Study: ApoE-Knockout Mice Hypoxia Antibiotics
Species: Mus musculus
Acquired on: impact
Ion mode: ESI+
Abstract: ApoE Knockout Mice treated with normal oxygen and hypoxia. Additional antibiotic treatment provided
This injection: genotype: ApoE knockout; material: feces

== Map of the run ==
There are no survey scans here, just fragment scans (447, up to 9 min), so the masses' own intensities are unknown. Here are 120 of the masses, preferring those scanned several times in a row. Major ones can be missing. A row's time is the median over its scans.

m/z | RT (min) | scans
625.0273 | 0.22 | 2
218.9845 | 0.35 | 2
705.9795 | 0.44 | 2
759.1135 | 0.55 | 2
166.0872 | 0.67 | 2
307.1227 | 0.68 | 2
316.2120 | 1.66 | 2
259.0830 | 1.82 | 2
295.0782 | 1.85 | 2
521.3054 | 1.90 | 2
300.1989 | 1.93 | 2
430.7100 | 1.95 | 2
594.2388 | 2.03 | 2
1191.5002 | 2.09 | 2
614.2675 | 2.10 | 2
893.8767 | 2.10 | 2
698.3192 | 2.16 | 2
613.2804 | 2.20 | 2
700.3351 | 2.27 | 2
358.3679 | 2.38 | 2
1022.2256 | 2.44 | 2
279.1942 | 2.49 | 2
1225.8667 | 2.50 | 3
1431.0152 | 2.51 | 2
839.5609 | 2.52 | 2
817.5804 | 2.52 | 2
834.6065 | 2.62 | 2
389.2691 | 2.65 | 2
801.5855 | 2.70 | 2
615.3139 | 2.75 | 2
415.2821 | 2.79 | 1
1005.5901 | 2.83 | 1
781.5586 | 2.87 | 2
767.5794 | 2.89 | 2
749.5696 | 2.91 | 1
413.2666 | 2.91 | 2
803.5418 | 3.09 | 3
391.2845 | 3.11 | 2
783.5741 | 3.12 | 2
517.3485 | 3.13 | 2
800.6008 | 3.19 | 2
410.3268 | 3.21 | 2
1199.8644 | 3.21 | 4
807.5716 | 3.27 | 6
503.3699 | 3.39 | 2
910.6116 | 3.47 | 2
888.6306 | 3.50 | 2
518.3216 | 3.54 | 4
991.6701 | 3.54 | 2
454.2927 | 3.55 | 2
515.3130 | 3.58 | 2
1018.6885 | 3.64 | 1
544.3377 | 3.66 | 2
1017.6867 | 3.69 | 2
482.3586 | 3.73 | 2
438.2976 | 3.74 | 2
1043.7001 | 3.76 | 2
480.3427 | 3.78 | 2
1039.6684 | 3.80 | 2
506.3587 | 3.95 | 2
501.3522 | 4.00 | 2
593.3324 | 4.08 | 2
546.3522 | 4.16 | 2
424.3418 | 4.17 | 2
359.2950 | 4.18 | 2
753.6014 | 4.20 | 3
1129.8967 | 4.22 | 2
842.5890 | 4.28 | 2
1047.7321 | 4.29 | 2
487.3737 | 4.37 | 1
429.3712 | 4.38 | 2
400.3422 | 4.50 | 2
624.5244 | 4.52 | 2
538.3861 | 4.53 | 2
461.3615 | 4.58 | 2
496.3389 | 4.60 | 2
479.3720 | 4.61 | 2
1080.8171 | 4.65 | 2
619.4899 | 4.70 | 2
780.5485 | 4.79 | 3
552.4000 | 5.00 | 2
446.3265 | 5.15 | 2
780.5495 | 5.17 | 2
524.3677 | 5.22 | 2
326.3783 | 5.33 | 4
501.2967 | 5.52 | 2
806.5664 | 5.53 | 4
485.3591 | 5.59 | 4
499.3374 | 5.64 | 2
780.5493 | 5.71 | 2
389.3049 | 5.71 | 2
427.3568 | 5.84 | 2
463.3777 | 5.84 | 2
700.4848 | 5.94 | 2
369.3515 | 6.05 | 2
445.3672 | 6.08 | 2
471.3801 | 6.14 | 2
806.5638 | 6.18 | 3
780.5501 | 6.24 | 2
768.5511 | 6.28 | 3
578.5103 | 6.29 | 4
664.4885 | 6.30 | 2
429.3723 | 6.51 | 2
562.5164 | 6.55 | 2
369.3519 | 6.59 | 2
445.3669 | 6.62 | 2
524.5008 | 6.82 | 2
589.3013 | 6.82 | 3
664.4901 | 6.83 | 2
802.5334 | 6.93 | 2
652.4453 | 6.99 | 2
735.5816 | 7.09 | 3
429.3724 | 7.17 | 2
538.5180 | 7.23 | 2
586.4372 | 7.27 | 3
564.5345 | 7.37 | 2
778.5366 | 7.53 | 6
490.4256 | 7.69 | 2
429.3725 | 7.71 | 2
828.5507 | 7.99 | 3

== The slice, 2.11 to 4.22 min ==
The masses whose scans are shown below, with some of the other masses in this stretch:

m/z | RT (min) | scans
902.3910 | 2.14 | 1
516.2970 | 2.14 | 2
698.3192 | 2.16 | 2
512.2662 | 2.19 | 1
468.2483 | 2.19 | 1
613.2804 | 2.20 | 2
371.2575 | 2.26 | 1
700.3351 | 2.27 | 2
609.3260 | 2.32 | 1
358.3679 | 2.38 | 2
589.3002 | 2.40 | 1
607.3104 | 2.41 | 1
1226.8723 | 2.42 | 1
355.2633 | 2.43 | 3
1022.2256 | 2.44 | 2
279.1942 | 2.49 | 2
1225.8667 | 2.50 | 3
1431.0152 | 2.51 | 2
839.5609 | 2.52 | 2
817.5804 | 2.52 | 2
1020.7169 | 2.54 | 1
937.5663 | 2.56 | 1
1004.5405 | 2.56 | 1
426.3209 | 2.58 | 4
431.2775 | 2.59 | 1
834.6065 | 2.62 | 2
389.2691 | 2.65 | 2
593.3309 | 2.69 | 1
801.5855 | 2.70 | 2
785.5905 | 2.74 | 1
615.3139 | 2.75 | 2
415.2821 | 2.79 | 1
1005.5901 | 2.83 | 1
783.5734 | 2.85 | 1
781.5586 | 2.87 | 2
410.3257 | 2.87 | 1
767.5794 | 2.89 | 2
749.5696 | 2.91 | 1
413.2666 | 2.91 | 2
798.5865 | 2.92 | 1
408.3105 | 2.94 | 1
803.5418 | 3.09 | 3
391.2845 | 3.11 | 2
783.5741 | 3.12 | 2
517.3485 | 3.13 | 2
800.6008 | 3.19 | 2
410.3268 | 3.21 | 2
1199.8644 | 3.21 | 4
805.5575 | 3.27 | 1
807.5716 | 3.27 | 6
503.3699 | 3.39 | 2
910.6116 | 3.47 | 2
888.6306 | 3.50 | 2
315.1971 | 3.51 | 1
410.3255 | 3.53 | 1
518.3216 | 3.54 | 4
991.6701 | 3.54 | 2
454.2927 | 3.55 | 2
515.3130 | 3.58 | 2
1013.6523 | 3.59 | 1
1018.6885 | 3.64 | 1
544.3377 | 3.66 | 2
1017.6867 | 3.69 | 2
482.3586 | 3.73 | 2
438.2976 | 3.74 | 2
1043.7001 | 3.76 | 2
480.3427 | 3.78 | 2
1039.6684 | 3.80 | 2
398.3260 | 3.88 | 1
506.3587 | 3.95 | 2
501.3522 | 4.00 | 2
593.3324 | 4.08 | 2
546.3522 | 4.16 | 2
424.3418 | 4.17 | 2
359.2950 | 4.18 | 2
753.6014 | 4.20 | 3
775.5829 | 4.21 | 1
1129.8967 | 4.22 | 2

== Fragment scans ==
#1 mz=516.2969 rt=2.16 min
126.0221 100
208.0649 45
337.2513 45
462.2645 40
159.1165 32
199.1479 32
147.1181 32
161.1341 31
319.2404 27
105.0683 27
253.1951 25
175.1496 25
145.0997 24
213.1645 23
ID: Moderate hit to taurohyocholic acid, CC(CCC(=O)NCCS(=O)(=O)O)C1CCC2C3C(O)C(O)C4CC(O)CCC4(C)C3CCC12C; C26H45NO7S as [M+H]+. The formula is firmer than the structure. Compound class: Lipids and lipid-like molecules > Steroids and steroid derivatives.

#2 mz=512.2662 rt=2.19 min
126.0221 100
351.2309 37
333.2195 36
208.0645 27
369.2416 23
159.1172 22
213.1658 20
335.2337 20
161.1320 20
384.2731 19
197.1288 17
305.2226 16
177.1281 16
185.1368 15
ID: Peaks explained: 351.2309 C24H31O2+, 333.2195 C24H29O+, 208.0645 C7H14NO4S+, 126.0221 C2H8NO3S+. Ion formula C26H42NO7S+; adduct and structure open.

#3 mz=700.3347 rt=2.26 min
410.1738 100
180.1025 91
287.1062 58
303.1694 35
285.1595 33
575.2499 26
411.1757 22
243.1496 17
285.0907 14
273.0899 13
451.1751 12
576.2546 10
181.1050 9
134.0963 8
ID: Fragments: 451.1751 C26H27O7+, 243.1496 C15H19N2O+, 180.1025 C10H14NO2+, 134.0963 C9H12N+. Likely formula C35H49N5O8S ([M+H]+, ion C35H50N5O8S+).
Candidates for C35H49N5O8S [M+H]+, with the chance of each:
6% CCC1=C(C)C(Cc2[nH]c(Cc3[nH]c(CC4NC(=O)C(C)=C4CC)c(C)c3CCC(=O)O)c(CCC(=O)NCCS(=O)(=O)O)c2C)NC1=O (in silico)
5% CCC1=C(C)C(Cc2[nH]c(Cc3[nH]c(CC4NC(=O)C(C)=C4CC)c(C)c3CCC(=O)NCCS(=O)(=O)O)c(CCC(=O)O)c2C)NC1=O (in silico)
89% not listed

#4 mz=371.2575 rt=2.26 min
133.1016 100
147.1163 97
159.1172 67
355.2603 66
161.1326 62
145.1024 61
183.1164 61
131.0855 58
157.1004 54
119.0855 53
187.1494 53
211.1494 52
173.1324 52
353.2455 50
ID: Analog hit: Muricholic acid | CC(CCC(=O)O)C1CCC2C3C(O)C(O)C4CC(O)CCC4(C)C3CCC12C | [M+H-2H2O]+ | delta -2.0157 | -H2. Ion formula C24H35O3+. Treat the relationship as a lead only.

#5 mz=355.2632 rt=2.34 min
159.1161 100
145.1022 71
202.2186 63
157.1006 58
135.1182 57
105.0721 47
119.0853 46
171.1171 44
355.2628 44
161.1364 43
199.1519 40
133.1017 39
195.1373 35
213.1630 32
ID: Ion formula C24H35O2+; adduct and structure open.

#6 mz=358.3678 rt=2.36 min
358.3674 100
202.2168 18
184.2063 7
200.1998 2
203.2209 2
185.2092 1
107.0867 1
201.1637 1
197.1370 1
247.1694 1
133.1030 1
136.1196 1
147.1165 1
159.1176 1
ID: Ion formula C22H48NO2+; adduct and structure open.
Candidates for C22H48NO2 [M]+, with the chance of each:
12% C[N+](C)(CCCCCCCCCCO)CCCCCCCCCCO (in silico)
4% CCCCCCCCC(O)C[N+](C)(C)CC(O)CCCCCCCC (in silico)
84% not listed

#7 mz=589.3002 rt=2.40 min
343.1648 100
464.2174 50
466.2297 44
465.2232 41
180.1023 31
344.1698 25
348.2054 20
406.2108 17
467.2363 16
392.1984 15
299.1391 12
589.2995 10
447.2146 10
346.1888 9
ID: Peaks explained: 467.2363 C30H31N2O3+, 464.2174 C26H30N3O5+, 180.1023 C10H14NO2+. Likely formula C33H40N4O6 ([M+H]+, ion C33H41N4O6+). Likely class: Tetrapyrroles and derivatives.
Candidates for C33H40N4O6 [M+H]+, with the chance of each:
50% C=CC1=C(C)C(CC2=NC(=Cc3[nH]c(CC4NC(=O)C(C)=C4CC)c(C)c3CCC(=O)O)C(CCC(=O)O)=C2C)NC1=O
50% not listed

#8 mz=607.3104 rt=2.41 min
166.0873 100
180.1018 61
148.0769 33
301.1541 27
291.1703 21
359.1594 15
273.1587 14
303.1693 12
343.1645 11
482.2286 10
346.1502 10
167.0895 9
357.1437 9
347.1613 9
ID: Peaks explained: 180.1018 C10H14NO2+, 166.0873 C9H12NO2+, 148.0769 C9H10NO+. Likely formula C33H42N4O7 ([M+H]+, ion C33H43N4O7+). Likely class: Tetrapyrroles and derivatives.

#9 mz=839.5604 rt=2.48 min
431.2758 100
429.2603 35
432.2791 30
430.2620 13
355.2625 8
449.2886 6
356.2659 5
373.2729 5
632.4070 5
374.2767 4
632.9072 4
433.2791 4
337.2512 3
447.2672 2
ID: Ion formula C48H80NaO10+; adduct and structure open. Likely class: Steroids and steroid derivatives.

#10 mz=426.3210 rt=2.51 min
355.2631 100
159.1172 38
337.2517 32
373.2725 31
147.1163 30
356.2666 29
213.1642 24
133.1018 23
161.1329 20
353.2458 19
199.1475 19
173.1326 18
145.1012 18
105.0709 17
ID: Tentatively Muricholic acid, CC(CCC(=O)O)C1CCC2C3C(O)C(O)C4CC(O)CCC4(C)C3CCC12C (C24H40O5, [M+NH4]+). Likely class: Steroids and steroid derivatives.
Candidates for C24H40O5 [M+NH4]+, with the chance of each:
69% Muricholic acid, CC(CCC(=O)O)C1CCC2C3C(O)C(O)C4CC(O)CCC4(C)C3CCC12C
4% 3beta,5alpha,6beta-Trihydroxycholan-24-oic Acid, CC(CCC(=O)O)C1CCC2C3CC(O)C4(O)CC(O)CCC4(C)C3CCC12C
3% CC(CCC(=O)O)C1CC(O)C2C3CCC4CC(O)CCC4(C)C3C(O)CC12C
3% CC(CCC(=O)O)C1CCC2C3C(O)CC4CC(O)CCC4(C)C3C(O)CC12C
21% not listed

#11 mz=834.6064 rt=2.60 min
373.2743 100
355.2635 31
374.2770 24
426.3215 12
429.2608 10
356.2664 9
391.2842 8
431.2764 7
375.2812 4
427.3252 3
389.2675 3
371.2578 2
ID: Elutes with scan 10, and together they fit one molecule, C24H40O5, as [M+NH4]+ there and [2M+NH4]+ here. So this ion is probably C48H84NO10+.

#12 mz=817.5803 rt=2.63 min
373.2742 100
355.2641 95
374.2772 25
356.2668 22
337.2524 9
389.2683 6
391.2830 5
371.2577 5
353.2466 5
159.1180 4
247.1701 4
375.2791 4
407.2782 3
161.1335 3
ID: Elutes with scan 10, and the two masses fit one molecule, C24H40O5, as [M+NH4]+ there and [2M+H]+ here. That would make the ion C48H81O10+.

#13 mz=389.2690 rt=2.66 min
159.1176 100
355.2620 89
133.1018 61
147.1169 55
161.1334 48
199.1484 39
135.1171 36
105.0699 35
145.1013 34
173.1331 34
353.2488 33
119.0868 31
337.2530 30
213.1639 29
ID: Assigned ions: 161.1334 C12H17+, 159.1176 C12H15+, 147.1169 C11H15+, 133.1018 C10H13+. Ion formula C24H37O4+; adduct and structure open. Likely class: Steroids and steroid derivatives.

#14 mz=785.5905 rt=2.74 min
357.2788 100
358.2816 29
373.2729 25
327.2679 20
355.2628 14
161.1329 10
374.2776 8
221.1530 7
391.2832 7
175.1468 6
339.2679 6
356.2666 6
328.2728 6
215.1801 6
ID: Ion formula C48H81O8+; adduct and structure open. Likely class: Steroids and steroid derivatives.

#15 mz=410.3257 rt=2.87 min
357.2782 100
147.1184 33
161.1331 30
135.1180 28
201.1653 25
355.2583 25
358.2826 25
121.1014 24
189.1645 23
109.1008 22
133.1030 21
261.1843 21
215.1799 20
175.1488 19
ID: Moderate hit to Deoxycholic acid, CC(CCC(=O)O)C1CCC2C3CCC4CC(O)CCC4(C)C3CC(O)C12C; C24H40O4 as [M+NH4]+. The formula is firmer than the structure.

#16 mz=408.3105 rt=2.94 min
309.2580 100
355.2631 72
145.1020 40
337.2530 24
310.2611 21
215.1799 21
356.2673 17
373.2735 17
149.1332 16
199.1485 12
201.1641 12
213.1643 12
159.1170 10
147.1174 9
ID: Fragments: 355.2631 C24H35O2+, 309.2580 C23H33+. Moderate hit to 12-Ketolithocholic acid, CC(CCC(=O)O)C1CCC2C3CCC4CC(O)CCC4(C)C3CC(=O)C12C; C24H38O4 as [M+NH4]+. The formula is firmer than the structure.

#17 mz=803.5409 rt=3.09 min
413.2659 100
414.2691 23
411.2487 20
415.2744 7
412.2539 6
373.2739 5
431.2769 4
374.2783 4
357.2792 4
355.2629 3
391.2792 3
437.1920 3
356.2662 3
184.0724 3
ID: Ion formula C48H76NaO8+; adduct and structure open.

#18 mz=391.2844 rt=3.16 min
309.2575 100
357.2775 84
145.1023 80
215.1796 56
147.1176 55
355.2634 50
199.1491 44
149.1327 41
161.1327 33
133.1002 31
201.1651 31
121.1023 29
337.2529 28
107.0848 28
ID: Formula C24H38O4, ion [M+H]+. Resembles 12-Ketolithocholic acid (CC(CCC(=O)O)C1CCC2C3CCC4CC(O)CCC4(C)C3CC(=O)C12C) but not peak for peak; possibly an isomer.

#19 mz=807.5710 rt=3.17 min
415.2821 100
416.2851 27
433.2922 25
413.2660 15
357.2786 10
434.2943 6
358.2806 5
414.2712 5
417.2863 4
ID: Ion formula C48H80NaO8+; adduct and structure open.

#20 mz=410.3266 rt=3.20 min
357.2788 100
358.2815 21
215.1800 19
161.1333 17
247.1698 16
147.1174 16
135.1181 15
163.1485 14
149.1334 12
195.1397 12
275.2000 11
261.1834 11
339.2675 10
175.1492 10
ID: Peaks explained: 357.2788 C24H37O2+, 215.1800 C16H23+, 161.1333 C12H17+. C24H40O4, [M+NH4]+: Deoxycholic acid or an isomer (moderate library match). CC(CCC(=O)O)C1CCC2C3CCC4CC(O)CCC4(C)C3CC(O)C12C Alternative with the same formula: ChenoDeoxyCholic acid (CC(CCC(=O)O)C1CCC2C3C(O)CC4CC(O)CCC4(C)C3CCC12C).

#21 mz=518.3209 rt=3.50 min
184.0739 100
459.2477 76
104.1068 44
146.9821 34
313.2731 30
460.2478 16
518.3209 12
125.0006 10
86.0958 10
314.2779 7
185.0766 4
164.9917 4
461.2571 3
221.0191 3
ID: Ion formula C24H50NNaO7P+; adduct and structure open. Likely class: Glycerophospholipids.

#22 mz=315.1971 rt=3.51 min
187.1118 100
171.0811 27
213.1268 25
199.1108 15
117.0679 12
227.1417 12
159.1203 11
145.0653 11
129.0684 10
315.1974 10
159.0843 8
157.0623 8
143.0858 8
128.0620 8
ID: Tentative: 1,4a-dimethyl-9-oxo-7-propan-2-yl-3,4,10,10a-tetrahydro-2H-phenanthrene-1-carboxylic acid (C20H26O3, [M+H]+), CC(C)c1ccc2c(c1)C(=O)CC1C(C)(C(=O)O)CCCC21C, or a close isomer. (Prenol lipids)

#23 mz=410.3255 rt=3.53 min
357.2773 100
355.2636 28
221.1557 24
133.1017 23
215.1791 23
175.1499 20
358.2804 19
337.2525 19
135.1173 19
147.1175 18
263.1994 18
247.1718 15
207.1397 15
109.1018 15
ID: [M+NH4]+ of C24H40O4: Deoxycholic acid, CC(CCC(=O)O)C1CCC2C3CCC4CC(O)CCC4(C)C3CC(O)C12C, or an isomer much like it. Likely class: Steroids and steroid derivatives.
Candidates for C24H40O4 [M+NH4]+, with the chance of each:
30% Deoxycholic acid, CC(CCC(=O)O)C1CCC2C3CCC4CC(O)CCC4(C)C3CC(O)C12C
9% CC(CCC(=O)O)C1CCC2C3CCC4CC(O)CCC4(C)C3C(O)CC12C
6% CC(CCC(=O)O)C1CCC2C3CCC4CCC(O)C(O)C4(C)C3CCC12C
5% Avideoxycholic acid, CC(CCC(=O)O)C1C(O)CC2C3CCC4CC(O)CCC4(C)C3CCC21C
5% CC(CCC(=O)O)C1CC(O)C2C3CCC4CC(O)CCC4(C)C3CCC12C
45% not listed

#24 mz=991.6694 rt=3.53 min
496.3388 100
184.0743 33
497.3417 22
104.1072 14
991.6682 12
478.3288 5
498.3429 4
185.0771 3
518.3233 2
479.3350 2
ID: Ion formula C48H101N2O14P2+; adduct and structure open.

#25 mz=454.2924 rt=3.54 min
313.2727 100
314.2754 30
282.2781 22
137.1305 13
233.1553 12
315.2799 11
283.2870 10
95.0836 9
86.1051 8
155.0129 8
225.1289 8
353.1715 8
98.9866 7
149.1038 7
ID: Assigned product ions: 313.2727 C19H37O3+, 282.2781 C18H36NO+, 233.1553 C15H21O2+. Ion formula C21H45NO7P+; adduct and structure open. Likely class: Glycerophospholipids.

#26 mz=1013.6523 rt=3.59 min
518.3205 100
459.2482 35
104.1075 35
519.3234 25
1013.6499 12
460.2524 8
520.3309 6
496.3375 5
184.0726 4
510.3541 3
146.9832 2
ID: Ion formula C48H100N2NaO14P2+; adduct and structure open. Likely class: Glycerophospholipids.

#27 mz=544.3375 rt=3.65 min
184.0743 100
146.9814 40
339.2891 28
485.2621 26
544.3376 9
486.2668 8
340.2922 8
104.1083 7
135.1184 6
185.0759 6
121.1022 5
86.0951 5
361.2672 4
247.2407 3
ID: Ion formula C26H52NNaO7P+; adduct and structure open.

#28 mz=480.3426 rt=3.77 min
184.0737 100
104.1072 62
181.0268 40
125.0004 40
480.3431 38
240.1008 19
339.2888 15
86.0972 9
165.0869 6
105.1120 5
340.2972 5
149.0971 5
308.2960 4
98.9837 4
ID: Likely formula C24H50NO6P ([M+H]+, ion C24H51NO6P+). Likely class: Glycerophospholipids.

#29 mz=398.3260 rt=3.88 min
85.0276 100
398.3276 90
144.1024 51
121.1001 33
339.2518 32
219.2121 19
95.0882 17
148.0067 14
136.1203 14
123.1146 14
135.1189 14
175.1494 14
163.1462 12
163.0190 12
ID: Peaks explained: 339.2518 C20H35O4+, 144.1024 C7H14NO2+, 121.1001 C9H13+, 85.0276 C4H5O2+. [M+H]+ of CAR 16:1, C23H43NO4 (rule-based lipid annotation). Double-bond position and branching are not determined.

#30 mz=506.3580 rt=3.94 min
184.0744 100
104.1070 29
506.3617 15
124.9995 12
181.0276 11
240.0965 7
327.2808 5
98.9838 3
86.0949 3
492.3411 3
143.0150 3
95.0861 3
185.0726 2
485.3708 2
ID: Fragments: 124.9995 C2H6O4P+, 104.1070 C5H14NO+. Lipid LPC O-18:2 (C26H52NO6P, [M+H]+); chains and positions are not fixed.

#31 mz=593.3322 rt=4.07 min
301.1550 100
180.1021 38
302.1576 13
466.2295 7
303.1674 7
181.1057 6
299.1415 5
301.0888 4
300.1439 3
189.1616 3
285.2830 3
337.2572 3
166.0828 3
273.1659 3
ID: Likely formula C33H44N4O6 ([M+H]+, ion C33H45N4O6+). Likely class: Tetrapyrroles and derivatives.
Candidates for C33H44N4O6 [M+H]+, with the chance of each:
45% Urobilinogen, CCC1=C(C)C(Cc2[nH]c(Cc3[nH]c(CC4NC(=O)C(C)=C4CC)c(C)c3CCC(=O)O)c(CCC(=O)O)c2C)NC1=O
55% not listed

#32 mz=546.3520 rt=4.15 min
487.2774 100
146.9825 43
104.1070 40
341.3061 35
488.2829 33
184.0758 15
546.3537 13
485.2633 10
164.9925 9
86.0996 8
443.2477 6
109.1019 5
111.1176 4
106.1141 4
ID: [M+Na]+ of C26H54NO7P. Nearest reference: LPC 18:0; the fit is partial. The spectrum gives chain length, not branching or attachment site.

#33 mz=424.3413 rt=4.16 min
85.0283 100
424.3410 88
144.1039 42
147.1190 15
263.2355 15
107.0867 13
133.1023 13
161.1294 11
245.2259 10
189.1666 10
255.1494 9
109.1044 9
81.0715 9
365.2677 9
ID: Fragments are those of a acylcarnitine. Mass fits CAR 18:2, C25H45NO4, as [M+H]+. Double-bond position and branching are not determined.

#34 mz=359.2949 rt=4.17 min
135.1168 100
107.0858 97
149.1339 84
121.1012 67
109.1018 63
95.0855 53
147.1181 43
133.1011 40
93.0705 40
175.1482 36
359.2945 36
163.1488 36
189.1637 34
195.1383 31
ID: Assigned ions: 149.1339 C11H17+, 135.1168 C10H15+, 107.0858 C8H11+. Ion formula C24H39O2+; adduct and structure open. Likely class: Steroids and steroid derivatives.

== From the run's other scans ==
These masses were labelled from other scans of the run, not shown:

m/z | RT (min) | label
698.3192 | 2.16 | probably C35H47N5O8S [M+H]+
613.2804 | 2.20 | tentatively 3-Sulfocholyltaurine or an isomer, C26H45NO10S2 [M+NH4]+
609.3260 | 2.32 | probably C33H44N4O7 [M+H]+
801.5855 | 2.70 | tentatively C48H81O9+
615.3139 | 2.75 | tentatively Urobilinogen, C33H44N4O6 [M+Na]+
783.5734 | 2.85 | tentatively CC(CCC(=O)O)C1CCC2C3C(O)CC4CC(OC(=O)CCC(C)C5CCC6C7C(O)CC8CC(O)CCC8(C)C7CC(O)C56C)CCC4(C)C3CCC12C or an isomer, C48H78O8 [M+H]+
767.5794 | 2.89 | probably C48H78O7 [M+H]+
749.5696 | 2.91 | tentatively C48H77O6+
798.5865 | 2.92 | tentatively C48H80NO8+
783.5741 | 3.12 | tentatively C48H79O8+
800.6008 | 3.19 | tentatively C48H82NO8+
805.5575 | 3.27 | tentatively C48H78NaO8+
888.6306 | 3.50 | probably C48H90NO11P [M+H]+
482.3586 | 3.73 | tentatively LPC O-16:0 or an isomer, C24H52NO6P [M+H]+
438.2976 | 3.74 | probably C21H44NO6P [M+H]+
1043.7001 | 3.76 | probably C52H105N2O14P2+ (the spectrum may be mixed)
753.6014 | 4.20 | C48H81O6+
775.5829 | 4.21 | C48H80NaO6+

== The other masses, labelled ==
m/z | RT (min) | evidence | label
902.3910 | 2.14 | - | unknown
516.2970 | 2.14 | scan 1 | tentatively taurohyocholic acid or an isomer, C26H45NO7S [M+H]+
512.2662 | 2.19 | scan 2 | C26H42NO7S+
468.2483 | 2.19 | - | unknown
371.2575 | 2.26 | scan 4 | C24H35O3+
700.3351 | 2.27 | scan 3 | probably C35H49N5O8S [M+H]+
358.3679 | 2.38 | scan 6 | C22H48NO2+
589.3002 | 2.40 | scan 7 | probably C33H40N4O6 [M+H]+
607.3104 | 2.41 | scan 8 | probably C33H42N4O7 [M+H]+
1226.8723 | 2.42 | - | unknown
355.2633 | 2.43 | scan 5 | C24H35O2+
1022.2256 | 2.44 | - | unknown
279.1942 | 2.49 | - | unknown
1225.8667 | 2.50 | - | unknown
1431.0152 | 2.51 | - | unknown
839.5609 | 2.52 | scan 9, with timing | probably [2M+Na]+ of the molecule that gives 426.3209 (tentatively Muricholic acid)
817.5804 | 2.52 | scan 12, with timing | probably [2M+H]+ of the molecule that gives 426.3209 (tentatively Muricholic acid)
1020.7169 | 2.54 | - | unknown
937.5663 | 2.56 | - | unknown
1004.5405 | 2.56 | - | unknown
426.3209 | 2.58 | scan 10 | tentatively Muricholic acid, C24H40O5 [M+NH4]+
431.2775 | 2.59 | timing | probably [M+Na]+ of the molecule that gives 426.3209 (tentatively Muricholic acid)
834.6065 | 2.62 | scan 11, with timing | probably [2M+NH4]+ of the molecule that gives 426.3209 (tentatively Muricholic acid)
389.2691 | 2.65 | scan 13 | C24H37O4+
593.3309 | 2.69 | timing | probably [M+H]+ of the molecule that gives 615.3139 (tentatively Urobilinogen)
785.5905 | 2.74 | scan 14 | C48H81O8+
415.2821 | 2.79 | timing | probably [M+Na]+ of the molecule that gives 410.3257 (tentatively Deoxycholic acid or an isomer)
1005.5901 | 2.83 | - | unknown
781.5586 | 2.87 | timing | probably [2M+H]+ of the molecule that gives 408.3105 (tentatively 12-Ketolithocholic acid or an isomer)
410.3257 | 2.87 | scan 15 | tentatively Deoxycholic acid or an isomer, C24H40O4 [M+NH4]+
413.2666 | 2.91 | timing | probably [M+Na]+ of the molecule that gives 408.3105 (tentatively 12-Ketolithocholic acid or an isomer)
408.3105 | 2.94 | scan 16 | tentatively 12-Ketolithocholic acid or an isomer, C24H38O4 [M+NH4]+
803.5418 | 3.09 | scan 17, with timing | probably [2M+Na]+ of the molecule that gives 391.2845 (tentatively 12-Ketolithocholic acid or an isomer)
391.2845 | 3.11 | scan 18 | tentatively 12-Ketolithocholic acid or an isomer, C24H38O4 [M+H]+
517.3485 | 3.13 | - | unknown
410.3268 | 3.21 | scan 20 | tentatively Deoxycholic acid or an isomer, C24H40O4 [M+NH4]+
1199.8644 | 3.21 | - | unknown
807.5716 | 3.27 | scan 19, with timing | probably [2M+Na]+ of the molecule that gives 410.3268 (tentatively Deoxycholic acid or an isomer)
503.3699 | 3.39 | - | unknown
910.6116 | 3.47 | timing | probably [M+Na]+ of the molecule that gives 888.6306 (C48H90NO11P)
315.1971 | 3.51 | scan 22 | tentatively 1,4a-dimethyl-9-oxo-7-propan-2-yl-3,4,10,10a-tetrahydro-2H-phenanthrene-1-carboxylic acid or an isomer, C20H26O3 [M+H]+
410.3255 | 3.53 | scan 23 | Deoxycholic acid or an isomer, C24H40O4 [M+NH4]+
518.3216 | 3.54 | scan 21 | C24H50NNaO7P+
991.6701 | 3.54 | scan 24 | C48H101N2O14P2+
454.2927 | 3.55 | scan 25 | C21H45NO7P+
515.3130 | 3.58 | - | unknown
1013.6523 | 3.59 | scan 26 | C48H100N2NaO14P2+
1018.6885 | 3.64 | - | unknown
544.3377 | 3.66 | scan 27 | C26H52NNaO7P+
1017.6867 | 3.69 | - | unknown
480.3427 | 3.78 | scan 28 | probably C24H50NO6P [M+H]+
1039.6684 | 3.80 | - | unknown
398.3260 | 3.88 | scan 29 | CAR 16:1, C23H43NO4 [M+H]+
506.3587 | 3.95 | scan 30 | LPC O-18:2, C26H52NO6P [M+H]+
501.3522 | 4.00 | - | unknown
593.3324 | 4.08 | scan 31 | probably C33H44N4O6 [M+H]+
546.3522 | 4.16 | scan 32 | tentatively LPC 18:0 or an isomer, C26H54NO7P [M+Na]+
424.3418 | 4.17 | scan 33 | CAR 18:2, C25H45NO4 [M+H]+
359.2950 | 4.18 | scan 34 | C24H39O2+
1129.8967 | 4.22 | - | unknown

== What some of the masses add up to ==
- At 2.58 min, 5 masses probably come from one molecule, tentatively Muricholic acid (C24H40O5): 426.3209 [M+NH4]+, 431.2775 [M+Na]+, 817.5804 [2M+H]+, 839.5609 [2M+Na]+ and 834.6065 [2M+NH4]+.
- At 2.75 min, 2 masses probably come from one molecule, tentatively Urobilinogen (C33H44N4O6): 615.3139 [M+Na]+ and 593.3309 [M+H]+.
- At 2.87 min, 2 masses probably come from one molecule, tentatively Deoxycholic acid or an isomer (C24H40O4): 410.3257 [M+NH4]+ and 415.2821 [M+Na]+.
- At 2.94 min, 3 masses probably come from one molecule, tentatively 12-Ketolithocholic acid or an isomer (C24H38O4): 408.3105 [M+NH4]+, 413.2666 [M+Na]+ and 781.5586 [2M+H]+.
- At 3.11 min, 2 masses probably come from one molecule, tentatively 12-Ketolithocholic acid or an isomer (C24H38O4): 391.2845 [M+H]+ and 803.5418 [2M+Na]+.
- At 3.21 min, 2 masses probably come from one molecule, tentatively Deoxycholic acid or an isomer (C24H40O4): 410.3268 [M+NH4]+ and 807.5716 [2M+Na]+.
- At 3.50 min, 2 masses probably come from one molecule, C48H90NO11P: 888.6306 [M+H]+ and 910.6116 [M+Na]+.